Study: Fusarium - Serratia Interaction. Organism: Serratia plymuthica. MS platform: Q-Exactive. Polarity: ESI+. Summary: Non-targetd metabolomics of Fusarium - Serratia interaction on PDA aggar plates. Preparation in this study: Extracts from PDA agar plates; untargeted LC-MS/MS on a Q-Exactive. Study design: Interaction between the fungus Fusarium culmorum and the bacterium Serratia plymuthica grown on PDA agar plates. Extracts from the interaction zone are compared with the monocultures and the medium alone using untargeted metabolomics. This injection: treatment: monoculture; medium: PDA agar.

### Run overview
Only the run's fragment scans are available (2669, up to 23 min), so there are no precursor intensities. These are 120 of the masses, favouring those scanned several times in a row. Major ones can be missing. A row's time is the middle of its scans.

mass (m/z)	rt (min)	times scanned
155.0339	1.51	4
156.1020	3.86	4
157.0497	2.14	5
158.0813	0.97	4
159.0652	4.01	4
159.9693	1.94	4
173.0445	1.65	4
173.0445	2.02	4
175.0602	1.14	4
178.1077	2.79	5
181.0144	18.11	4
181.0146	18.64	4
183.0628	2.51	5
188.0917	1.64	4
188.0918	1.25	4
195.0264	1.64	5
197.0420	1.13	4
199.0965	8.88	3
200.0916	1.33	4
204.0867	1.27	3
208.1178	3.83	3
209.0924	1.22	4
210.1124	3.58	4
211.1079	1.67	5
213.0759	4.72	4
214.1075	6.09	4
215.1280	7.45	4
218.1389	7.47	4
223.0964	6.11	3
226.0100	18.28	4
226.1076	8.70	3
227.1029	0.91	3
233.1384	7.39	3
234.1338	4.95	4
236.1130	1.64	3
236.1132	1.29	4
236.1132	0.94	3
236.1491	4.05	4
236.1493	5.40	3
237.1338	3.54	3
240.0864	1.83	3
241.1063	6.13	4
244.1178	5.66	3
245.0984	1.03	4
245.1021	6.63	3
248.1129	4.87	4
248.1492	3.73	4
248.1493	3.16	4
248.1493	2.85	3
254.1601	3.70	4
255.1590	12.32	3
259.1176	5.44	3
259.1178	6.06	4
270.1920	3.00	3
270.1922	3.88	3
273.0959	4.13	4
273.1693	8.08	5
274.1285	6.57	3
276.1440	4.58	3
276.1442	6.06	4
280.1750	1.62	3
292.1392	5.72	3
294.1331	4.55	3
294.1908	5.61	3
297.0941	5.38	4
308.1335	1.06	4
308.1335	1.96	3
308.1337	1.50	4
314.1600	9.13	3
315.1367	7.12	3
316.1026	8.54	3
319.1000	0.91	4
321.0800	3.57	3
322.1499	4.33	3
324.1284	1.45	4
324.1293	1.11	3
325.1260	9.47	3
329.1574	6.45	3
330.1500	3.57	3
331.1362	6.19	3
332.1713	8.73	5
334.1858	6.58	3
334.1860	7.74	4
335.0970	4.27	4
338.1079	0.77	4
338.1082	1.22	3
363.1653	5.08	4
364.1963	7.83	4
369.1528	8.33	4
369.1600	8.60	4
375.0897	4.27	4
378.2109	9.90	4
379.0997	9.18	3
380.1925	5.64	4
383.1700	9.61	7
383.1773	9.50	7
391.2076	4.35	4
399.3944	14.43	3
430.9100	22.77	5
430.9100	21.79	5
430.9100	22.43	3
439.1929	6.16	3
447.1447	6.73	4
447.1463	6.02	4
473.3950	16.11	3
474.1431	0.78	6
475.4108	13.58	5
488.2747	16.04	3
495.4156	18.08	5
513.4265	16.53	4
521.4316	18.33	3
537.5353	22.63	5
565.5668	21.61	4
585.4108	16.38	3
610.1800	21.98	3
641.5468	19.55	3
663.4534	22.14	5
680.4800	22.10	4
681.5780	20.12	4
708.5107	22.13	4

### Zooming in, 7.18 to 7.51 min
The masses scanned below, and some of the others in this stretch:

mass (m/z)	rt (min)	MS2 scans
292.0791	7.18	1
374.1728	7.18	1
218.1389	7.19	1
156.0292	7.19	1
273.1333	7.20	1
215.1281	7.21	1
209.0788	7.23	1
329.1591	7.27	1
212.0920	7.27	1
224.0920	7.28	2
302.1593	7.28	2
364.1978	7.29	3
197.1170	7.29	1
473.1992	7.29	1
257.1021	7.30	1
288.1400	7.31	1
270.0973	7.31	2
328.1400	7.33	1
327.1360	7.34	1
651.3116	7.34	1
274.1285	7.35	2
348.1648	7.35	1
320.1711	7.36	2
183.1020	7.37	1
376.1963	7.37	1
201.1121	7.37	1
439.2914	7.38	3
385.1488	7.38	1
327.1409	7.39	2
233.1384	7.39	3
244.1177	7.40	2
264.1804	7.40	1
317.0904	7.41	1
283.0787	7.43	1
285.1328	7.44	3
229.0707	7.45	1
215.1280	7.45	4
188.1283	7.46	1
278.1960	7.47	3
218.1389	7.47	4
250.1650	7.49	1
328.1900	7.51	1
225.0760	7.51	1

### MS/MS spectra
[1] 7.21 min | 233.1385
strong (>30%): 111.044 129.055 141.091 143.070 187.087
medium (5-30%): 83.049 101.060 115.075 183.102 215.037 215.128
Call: C11H21O5+; most likely C11H20O5 as [M+H]+. No structure assigned. Confidence 0.99.
Assigned peaks: 83.049 C5H7O+ | 101.060 C5H9O2+ | 111.044 C6H7O2+ | 115.075 C6H11O2+ | 129.055 C6H9O3+ | 141.091 C8H13O2+ loss of C3H8O3 | 143.070 C7H11O3+ loss of C4H10O2 | 183.102 C10H15O3+ | 215.128 C11H19O4+ loss of H2O

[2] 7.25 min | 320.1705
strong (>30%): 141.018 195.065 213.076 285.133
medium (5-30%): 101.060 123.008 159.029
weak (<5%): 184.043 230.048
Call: Tentative composition C14H26NO7+. Confidence 0.51.
Assigned peaks: 101.060 C5H9O2+ | 141.018 C6H5O4+ | 159.029 C6H7O5+ | 285.133 C14H21O6+ loss of H2O + NH3

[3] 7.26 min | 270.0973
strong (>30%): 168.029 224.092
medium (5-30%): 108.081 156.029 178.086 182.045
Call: C12H16NO6+; most likely C12H15NO6 as [M+H]+. No structure assigned. Confidence 0.99. Likely class: Carboxylic acids and derivatives.
Assigned peaks: 108.081 C7H10N+ | 156.029 C6H6NO4+ | 168.029 C7H6NO4+ | 178.086 C10H12NO2+ loss of C2H4O4 | 182.045 C8H8NO4+ loss of C4H8O2 | 224.092 C11H14NO4+ loss of CH2O2
Ranked candidates for C12H15NO6 [M+H]+: CC(C)CC(NC(=O)c1ccc(C(=O)O)o1)C(=O)O (in silico): 0.09 | CC(C)CC(C(=O)O)N1C(=O)C=C(C(=O)O)CC1=O: 0.07 | CC(C)CC(NC(=O)c1cc(=O)c(O)co1)C(=O)O (in silico): 0.07 | something else: 0.77

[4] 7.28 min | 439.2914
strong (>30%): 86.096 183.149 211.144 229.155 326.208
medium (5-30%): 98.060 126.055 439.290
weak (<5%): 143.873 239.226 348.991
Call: C22H39N4O5+; most likely C22H38N4O5 as [M+H]+. No structure assigned. Confidence 0.97. Likely class: Polypeptides.
Assigned peaks: 86.096 C5H12N+ | 98.060 C5H8NO+ | 126.055 C6H8NO2+ | 183.149 C10H19N2O+ | 211.144 C11H19N2O2+ | 229.155 C11H21N2O3+ | 326.208 C16H28N3O4+ | 439.290 C22H39N4O5+ precursor
Ranked candidates for C22H38N4O5 [M+H]+: CC(C)CC(N)C(=O)N1CCCC1C(=O)N1CCCC1C(=O)NC(CC(C)C)C(=O)O: 0.13 | CCC(C)C(N)C(=O)N1CCCC1C(=O)N1CCCC1C(=O)NC(CC(C)C)C(=O)O (in silico): 0.06 | CCC(C)C(N)C(=O)N1CCCC1C(=O)N1CCCC1C(=O)NC(C(=O)O)C(C)CC (in silico): 0.05 | CCC(C)C(NC(=O)C1CCCN1C(=O)C1CCCN1C(=O)C(N)CC(C)C)C(=O)O (in silico): 0.04 | something else: 0.72

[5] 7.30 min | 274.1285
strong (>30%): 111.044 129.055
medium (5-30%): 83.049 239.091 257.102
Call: Composition C12H20NO6+; not identified further. Confidence 1.00.
Assigned peaks: 83.049 C5H7O+ | 111.044 C6H7O2+ | 129.055 C6H9O3+ | 239.091 C12H15O5+ loss of H2O + NH3 | 257.102 C12H17O6+ loss of NH3

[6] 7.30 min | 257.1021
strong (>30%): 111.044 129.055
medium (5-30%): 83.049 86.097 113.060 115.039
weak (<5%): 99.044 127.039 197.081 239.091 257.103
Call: Composition C12H17O6+; not identified further. Confidence 0.99.
Assigned peaks: 83.049 C5H7O+ | 99.044 C5H7O2+ | 111.044 C6H7O2+ | 113.060 C6H9O2+ | 115.039 C5H7O3+ | 127.039 C6H7O3+ | 129.055 C6H9O3+ | 197.081 C10H13O4+ loss of C2H4O2 | 239.091 C12H15O5+ loss of H2O | 257.103 C12H17O6+ precursor

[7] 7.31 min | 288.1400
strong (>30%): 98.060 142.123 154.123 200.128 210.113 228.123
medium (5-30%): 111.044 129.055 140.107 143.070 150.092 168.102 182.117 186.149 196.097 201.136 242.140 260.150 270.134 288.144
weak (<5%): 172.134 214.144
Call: Small ions: 150.092 C9H12NO+, 142.123 C8H16NO+, 98.060 C5H8NO+.

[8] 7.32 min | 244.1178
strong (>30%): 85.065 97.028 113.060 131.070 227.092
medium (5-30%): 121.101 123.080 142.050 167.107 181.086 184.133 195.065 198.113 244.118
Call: C11H18NO5+; most likely C11H14O5 as [M+NH4]+. No structure assigned. Confidence 0.86.
Assigned peaks: 85.065 C5H9O+ | 97.028 C5H5O2+ | 113.060 C6H9O2+ | 121.101 C9H13+ | 123.080 C8H11O+ | 131.070 C6H11O3+ | 167.107 C10H15O2+ loss of CH3NO3 | 181.086 C10H13O3+ loss of CH5NO2 | 195.065 C10H11O4+ | 198.113 C10H16NO3+ loss of CH2O2 | 227.092 C11H15O5+ loss of NH3 | 244.118 C11H18NO5+ precursor
Ranked candidates for C11H14O5 [M+NH4]+: CC(=O)CCCC(=O)OC1C=C(C)C(=O)O1 (in silico): 0.08 | (2,5-dioxocyclopentyl) 5-oxohexanoate, CC(=O)CCCC(=O)OC1C(=O)CCC1=O: 0.04 | 2-(4,4-dimethyl-2-oxooxolan-3-yl)oxy-2H-pyran-5-one, CC1(C)COC(=O)C1OC1C=CC(=O)CO1: 0.03 | something else: 0.85

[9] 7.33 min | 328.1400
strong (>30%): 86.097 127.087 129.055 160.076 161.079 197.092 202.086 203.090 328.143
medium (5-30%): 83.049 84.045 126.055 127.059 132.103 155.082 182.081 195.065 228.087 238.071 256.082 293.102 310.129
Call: Mass differences fit H2O to 310.129. Small ions: 155.082 C7H11N2O2+, 132.103 C6H14NO2+, 129.055 C6H9O3+, 127.087 C6H11N2O+, 126.055 C6H8NO2+, 86.097 C5H12N+, 84.045 C4H6NO+, 83.049 C5H7O+. Commonly read as 86.097 (leucine or isoleucine immonium), though other structures fit.

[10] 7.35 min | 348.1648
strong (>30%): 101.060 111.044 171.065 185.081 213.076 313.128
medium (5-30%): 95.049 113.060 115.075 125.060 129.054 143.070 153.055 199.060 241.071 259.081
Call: C15H26NO8+; most likely C15H22O8 as [M+NH4]+. No structure assigned. Confidence 0.85.
Assigned peaks: 95.049 C6H7O+ | 101.060 C5H9O2+ | 111.044 C6H7O2+ | 113.060 C6H9O2+ | 115.075 C6H11O2+ | 125.060 C7H9O2+ | 129.054 C6H9O3+ | 143.070 C7H11O3+ | 153.055 C8H9O3+ | 171.065 C8H11O4+ | 185.081 C9H13O4+ | 199.060 C9H11O5+ | 213.076 C10H13O5+ | 259.081 C11H15O7+ loss of C4H11NO | 313.128 C15H21O7+ loss of H2O + NH3

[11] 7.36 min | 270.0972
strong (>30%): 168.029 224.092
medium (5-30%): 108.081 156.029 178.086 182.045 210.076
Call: C12H16NO6+; most likely C12H15NO6 as [M+H]+. No structure assigned. Confidence 0.98. Likely class: Carboxylic acids and derivatives.
Assigned peaks: 108.081 C7H10N+ | 156.029 C6H6NO4+ | 168.029 C7H6NO4+ | 178.086 C10H12NO2+ loss of C2H4O4 | 182.045 C8H8NO4+ loss of C4H8O2 | 210.076 C10H12NO4+ loss of C2H4O2 | 224.092 C11H14NO4+ loss of CH2O2
Ranked candidates for C12H15NO6 [M+H]+: CC(C)CC(NC(=O)c1ccc(C(=O)O)o1)C(=O)O (in silico): 0.09 | CC(C)CC(C(=O)O)N1C(=O)C=C(C(=O)O)CC1=O: 0.07 | CC(C)CC(NC(=O)c1cc(=O)c(O)co1)C(=O)O (in silico): 0.07 | something else: 0.77

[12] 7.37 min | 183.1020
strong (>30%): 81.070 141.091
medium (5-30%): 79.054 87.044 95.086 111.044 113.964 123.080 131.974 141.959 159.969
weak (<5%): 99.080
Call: C10H15O3+; most likely C10H14O3 as [M+H]+. No structure assigned. Confidence 0.79.
Assigned peaks: 79.054 C6H7+ | 81.070 C6H9+ | 87.044 C4H7O2+ loss of C6H8O | 95.086 C7H11+ loss of C3H4O3 | 99.080 C6H11O+ loss of C4H4O2 | 111.044 C6H7O2+ loss of C4H8O | 123.080 C8H11O+ loss of C2H4O2 | 141.091 C8H13O2+ loss of C2H2O

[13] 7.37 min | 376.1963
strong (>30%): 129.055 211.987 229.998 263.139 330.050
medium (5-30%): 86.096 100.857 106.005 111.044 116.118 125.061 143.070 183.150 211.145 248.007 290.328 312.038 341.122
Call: Small ions: 143.070 C7H11O3+, 116.118 C5H14N3+, 111.044 C6H7O2+, 86.096 C5H12N+. Commonly read as 86.096 (leucine or isoleucine immonium), though other structures fit.

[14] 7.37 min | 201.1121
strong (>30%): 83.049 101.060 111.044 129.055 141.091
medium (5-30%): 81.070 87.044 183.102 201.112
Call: Composition C10H17O4+; not identified further. Confidence 0.99.
Assigned peaks: 81.070 C6H9+ | 83.049 C5H7O+ | 87.044 C4H7O2+ | 101.060 C5H9O2+ | 111.044 C6H7O2+ loss of C4H10O2 | 129.055 C6H9O3+ loss of C4H8O | 141.091 C8H13O2+ loss of C2H4O2 | 183.102 C10H15O3+ loss of H2O | 201.112 C10H17O4+ precursor

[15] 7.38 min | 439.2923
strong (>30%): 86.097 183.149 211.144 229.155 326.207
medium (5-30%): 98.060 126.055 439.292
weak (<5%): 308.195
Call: C22H39N4O5+; most likely C22H38N4O5 as [M+H]+. No structure assigned. Confidence 0.97. Likely class: Polypeptides.
Assigned peaks: 86.097 C5H12N+ | 98.060 C5H8NO+ | 126.055 C6H8NO2+ | 183.149 C10H19N2O+ | 211.144 C11H19N2O2+ | 229.155 C11H21N2O3+ | 308.195 C16H26N3O3+ | 326.207 C16H28N3O4+ | 439.292 C22H39N4O5+ precursor
Ranked candidates for C22H38N4O5 [M+H]+: CC(C)CC(N)C(=O)N1CCCC1C(=O)N1CCCC1C(=O)NC(CC(C)C)C(=O)O: 0.09 | CCC(C)C(N)C(=O)N1CCCC1C(=O)N1CCCC1C(=O)NC(CC(C)C)C(=O)O (in silico): 0.07 | CCC(C)C(NC(=O)C1CCCN1C(=O)C1CCCN1C(=O)C(N)CC(C)C)C(=O)O (in silico): 0.04 | CCC(C)C(N)C(=O)N1CCCC1C(=O)N1CCCC1C(=O)NC(C(=O)O)C(C)CC (in silico): 0.04 | something else: 0.76

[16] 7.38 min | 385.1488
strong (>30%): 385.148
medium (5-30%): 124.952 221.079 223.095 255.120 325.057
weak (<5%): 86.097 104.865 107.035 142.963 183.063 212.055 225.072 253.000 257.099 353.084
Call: Mass differences fit C6H10O5 to 223.095. Small ions: 86.097 C5H12N+.

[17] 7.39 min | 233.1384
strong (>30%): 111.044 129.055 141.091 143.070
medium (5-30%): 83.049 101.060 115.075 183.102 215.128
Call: C11H21O5+; most likely C11H20O5 as [M+H]+. No structure assigned. Confidence 0.99.
Assigned peaks: 83.049 C5H7O+ | 101.060 C5H9O2+ | 111.044 C6H7O2+ | 115.075 C6H11O2+ | 129.055 C6H9O3+ | 141.091 C8H13O2+ loss of C3H8O3 | 143.070 C7H11O3+ loss of C4H10O2 | 183.102 C10H15O3+ | 215.128 C11H19O4+ loss of H2O

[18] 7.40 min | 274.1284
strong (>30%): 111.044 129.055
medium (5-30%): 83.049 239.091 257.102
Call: Composition C12H20NO6+; not identified further. Confidence 1.00.
Assigned peaks: 83.049 C5H7O+ | 111.044 C6H7O2+ | 129.055 C6H9O3+ | 239.091 C12H15O5+ loss of H2O + NH3 | 257.102 C12H17O6+ loss of NH3

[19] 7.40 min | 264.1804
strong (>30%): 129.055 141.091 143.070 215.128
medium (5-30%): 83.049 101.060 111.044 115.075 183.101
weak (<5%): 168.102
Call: C12H26NO5+; most likely C12H22O5 as [M+NH4]+. No structure assigned. Confidence 0.99.
Assigned peaks: 83.049 C5H7O+ | 101.060 C5H9O2+ | 111.044 C6H7O2+ | 115.075 C6H11O2+ | 129.055 C6H9O3+ | 141.091 C8H13O2+ | 143.070 C7H11O3+ | 168.102 C9H14NO2+ | 183.101 C10H15O3+ | 215.128 C11H19O4+

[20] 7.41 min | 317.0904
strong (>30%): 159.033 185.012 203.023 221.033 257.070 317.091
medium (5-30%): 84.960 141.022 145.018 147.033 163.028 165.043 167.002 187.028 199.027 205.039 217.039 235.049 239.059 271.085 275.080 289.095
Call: Likely metal adduct ion. Confidence 0.77.

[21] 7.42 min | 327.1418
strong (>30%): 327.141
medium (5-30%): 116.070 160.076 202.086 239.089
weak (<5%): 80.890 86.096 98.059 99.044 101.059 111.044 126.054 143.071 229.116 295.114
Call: Small ions: 143.071 C7H11O3+, 116.070 C5H10NO2+, 99.044 C5H7O2+, 86.096 C5H12N+.

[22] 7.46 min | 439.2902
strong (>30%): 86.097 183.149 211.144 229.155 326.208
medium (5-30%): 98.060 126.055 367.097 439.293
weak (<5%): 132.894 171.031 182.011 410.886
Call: C22H39N4O5+; most likely C22H38N4O5 as [M+H]+. No structure assigned. Confidence 0.97. Likely class: Polypeptides.
Assigned peaks: 86.097 C5H12N+ | 98.060 C5H8NO+ | 126.055 C6H8NO2+ | 183.149 C10H19N2O+ | 211.144 C11H19N2O2+ | 229.155 C11H21N2O3+ | 326.208 C16H28N3O4+ | 439.293 C22H39N4O5+ precursor
Ranked candidates for C22H38N4O5 [M+H]+: CC(C)CC(N)C(=O)N1CCCC1C(=O)N1CCCC1C(=O)NC(CC(C)C)C(=O)O: 0.09 | CCC(C)C(N)C(=O)N1CCCC1C(=O)N1CCCC1C(=O)NC(CC(C)C)C(=O)O (in silico): 0.07 | CCC(C)C(NC(=O)C1CCCN1C(=O)C1CCCN1C(=O)C(N)CC(C)C)C(=O)O (in silico): 0.04 | CCC(C)C(N)C(=O)N1CCCC1C(=O)N1CCCC1C(=O)NC(C(=O)O)C(C)CC (in silico): 0.04 | something else: 0.76

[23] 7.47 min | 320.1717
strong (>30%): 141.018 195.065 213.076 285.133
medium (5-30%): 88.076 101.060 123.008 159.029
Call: Tentative composition C14H26NO7+. Confidence 0.51.
Assigned peaks: 101.060 C5H9O2+ | 141.018 C6H5O4+ | 159.029 C6H7O5+ | 285.133 C14H21O6+ loss of H2O + NH3

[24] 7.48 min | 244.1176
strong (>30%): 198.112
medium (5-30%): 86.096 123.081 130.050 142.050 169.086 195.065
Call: C11H18NO5+; most likely C11H17NO5 as [M+H]+. No structure assigned. Confidence 0.80. Likely class: Carboxylic acids and derivatives.
Assigned peaks: 86.096 C5H12N+ | 123.081 C8H11O+ | 130.050 C5H8NO3+ | 142.050 C6H8NO3+ | 169.086 C9H13O3+ loss of C2H5NO2 | 195.065 C10H11O4+ | 198.112 C10H16NO3+ loss of CH2O2
Ranked candidates for C11H17NO5 [M+H]+: CC(C)CC(C(=O)O)N1CC(C(=O)O)CC1=O: 0.37 | CCC(C)C(C(=O)O)N1CC(C(=O)O)CC1=O: 0.05 | something else: 0.58

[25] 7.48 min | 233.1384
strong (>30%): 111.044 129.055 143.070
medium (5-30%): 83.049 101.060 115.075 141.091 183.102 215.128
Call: C11H21O5+; most likely C11H20O5 as [M+H]+. No structure assigned. Confidence 0.99.
Assigned peaks: 83.049 C5H7O+ | 101.060 C5H9O2+ | 111.044 C6H7O2+ | 115.075 C6H11O2+ | 129.055 C6H9O3+ | 141.091 C8H13O2+ loss of C3H8O3 | 143.070 C7H11O3+ loss of C4H10O2 | 183.102 C10H15O3+ | 215.128 C11H19O4+ loss of H2O

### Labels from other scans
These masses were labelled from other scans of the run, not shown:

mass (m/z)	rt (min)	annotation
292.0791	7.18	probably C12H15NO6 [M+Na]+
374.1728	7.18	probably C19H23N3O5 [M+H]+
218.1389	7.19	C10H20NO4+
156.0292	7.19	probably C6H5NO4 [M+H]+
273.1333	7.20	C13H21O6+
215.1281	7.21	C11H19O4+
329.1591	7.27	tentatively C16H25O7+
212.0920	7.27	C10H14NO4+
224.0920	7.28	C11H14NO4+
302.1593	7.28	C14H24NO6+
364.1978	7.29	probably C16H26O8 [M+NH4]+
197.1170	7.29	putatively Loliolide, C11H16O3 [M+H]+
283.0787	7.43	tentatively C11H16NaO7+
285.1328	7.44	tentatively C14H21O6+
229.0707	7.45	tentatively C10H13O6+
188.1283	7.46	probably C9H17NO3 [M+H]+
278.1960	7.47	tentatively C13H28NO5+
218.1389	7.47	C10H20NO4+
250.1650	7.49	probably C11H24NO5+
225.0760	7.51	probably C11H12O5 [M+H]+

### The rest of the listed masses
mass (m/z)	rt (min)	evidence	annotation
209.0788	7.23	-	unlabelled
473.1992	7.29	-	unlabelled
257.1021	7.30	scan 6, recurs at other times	C12H17O6+ (perhaps background, or a peak's tail)
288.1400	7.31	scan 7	unlabelled
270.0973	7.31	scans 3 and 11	probably C12H15NO6 [M+H]+
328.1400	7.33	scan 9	unlabelled
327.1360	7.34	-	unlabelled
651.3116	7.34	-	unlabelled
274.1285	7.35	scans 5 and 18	C12H20NO6+
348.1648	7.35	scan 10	probably C15H22O8 [M+NH4]+
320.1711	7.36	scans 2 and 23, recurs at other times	tentatively C14H26NO7+ (perhaps background, or a peak's tail)
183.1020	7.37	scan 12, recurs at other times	probably C10H14O3 [M+H]+ (perhaps background, or a peak's tail)
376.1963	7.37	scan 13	unlabelled
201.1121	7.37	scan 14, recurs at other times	C10H17O4+ (perhaps background, or a peak's tail)
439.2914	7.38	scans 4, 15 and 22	probably C22H38N4O5 [M+H]+
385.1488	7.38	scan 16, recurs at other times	unlabelled (perhaps background, or a peak's tail)
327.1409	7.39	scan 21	unlabelled
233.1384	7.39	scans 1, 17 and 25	probably C11H20O5 [M+H]+
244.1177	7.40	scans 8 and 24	probably C11H14O5 [M+NH4]+
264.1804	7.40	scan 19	probably C12H22O5 [M+NH4]+
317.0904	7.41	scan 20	probably a metal adduct ion
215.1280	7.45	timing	probably [M+H-H2O]+ of the molecule that gives 233.1384 (C11H20O5)
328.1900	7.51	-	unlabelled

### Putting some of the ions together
- At 7.39 min, 2 masses probably come from one molecule, C11H20O5: 233.1384 [M+H]+ and 215.1280 [M+H-H2O]+.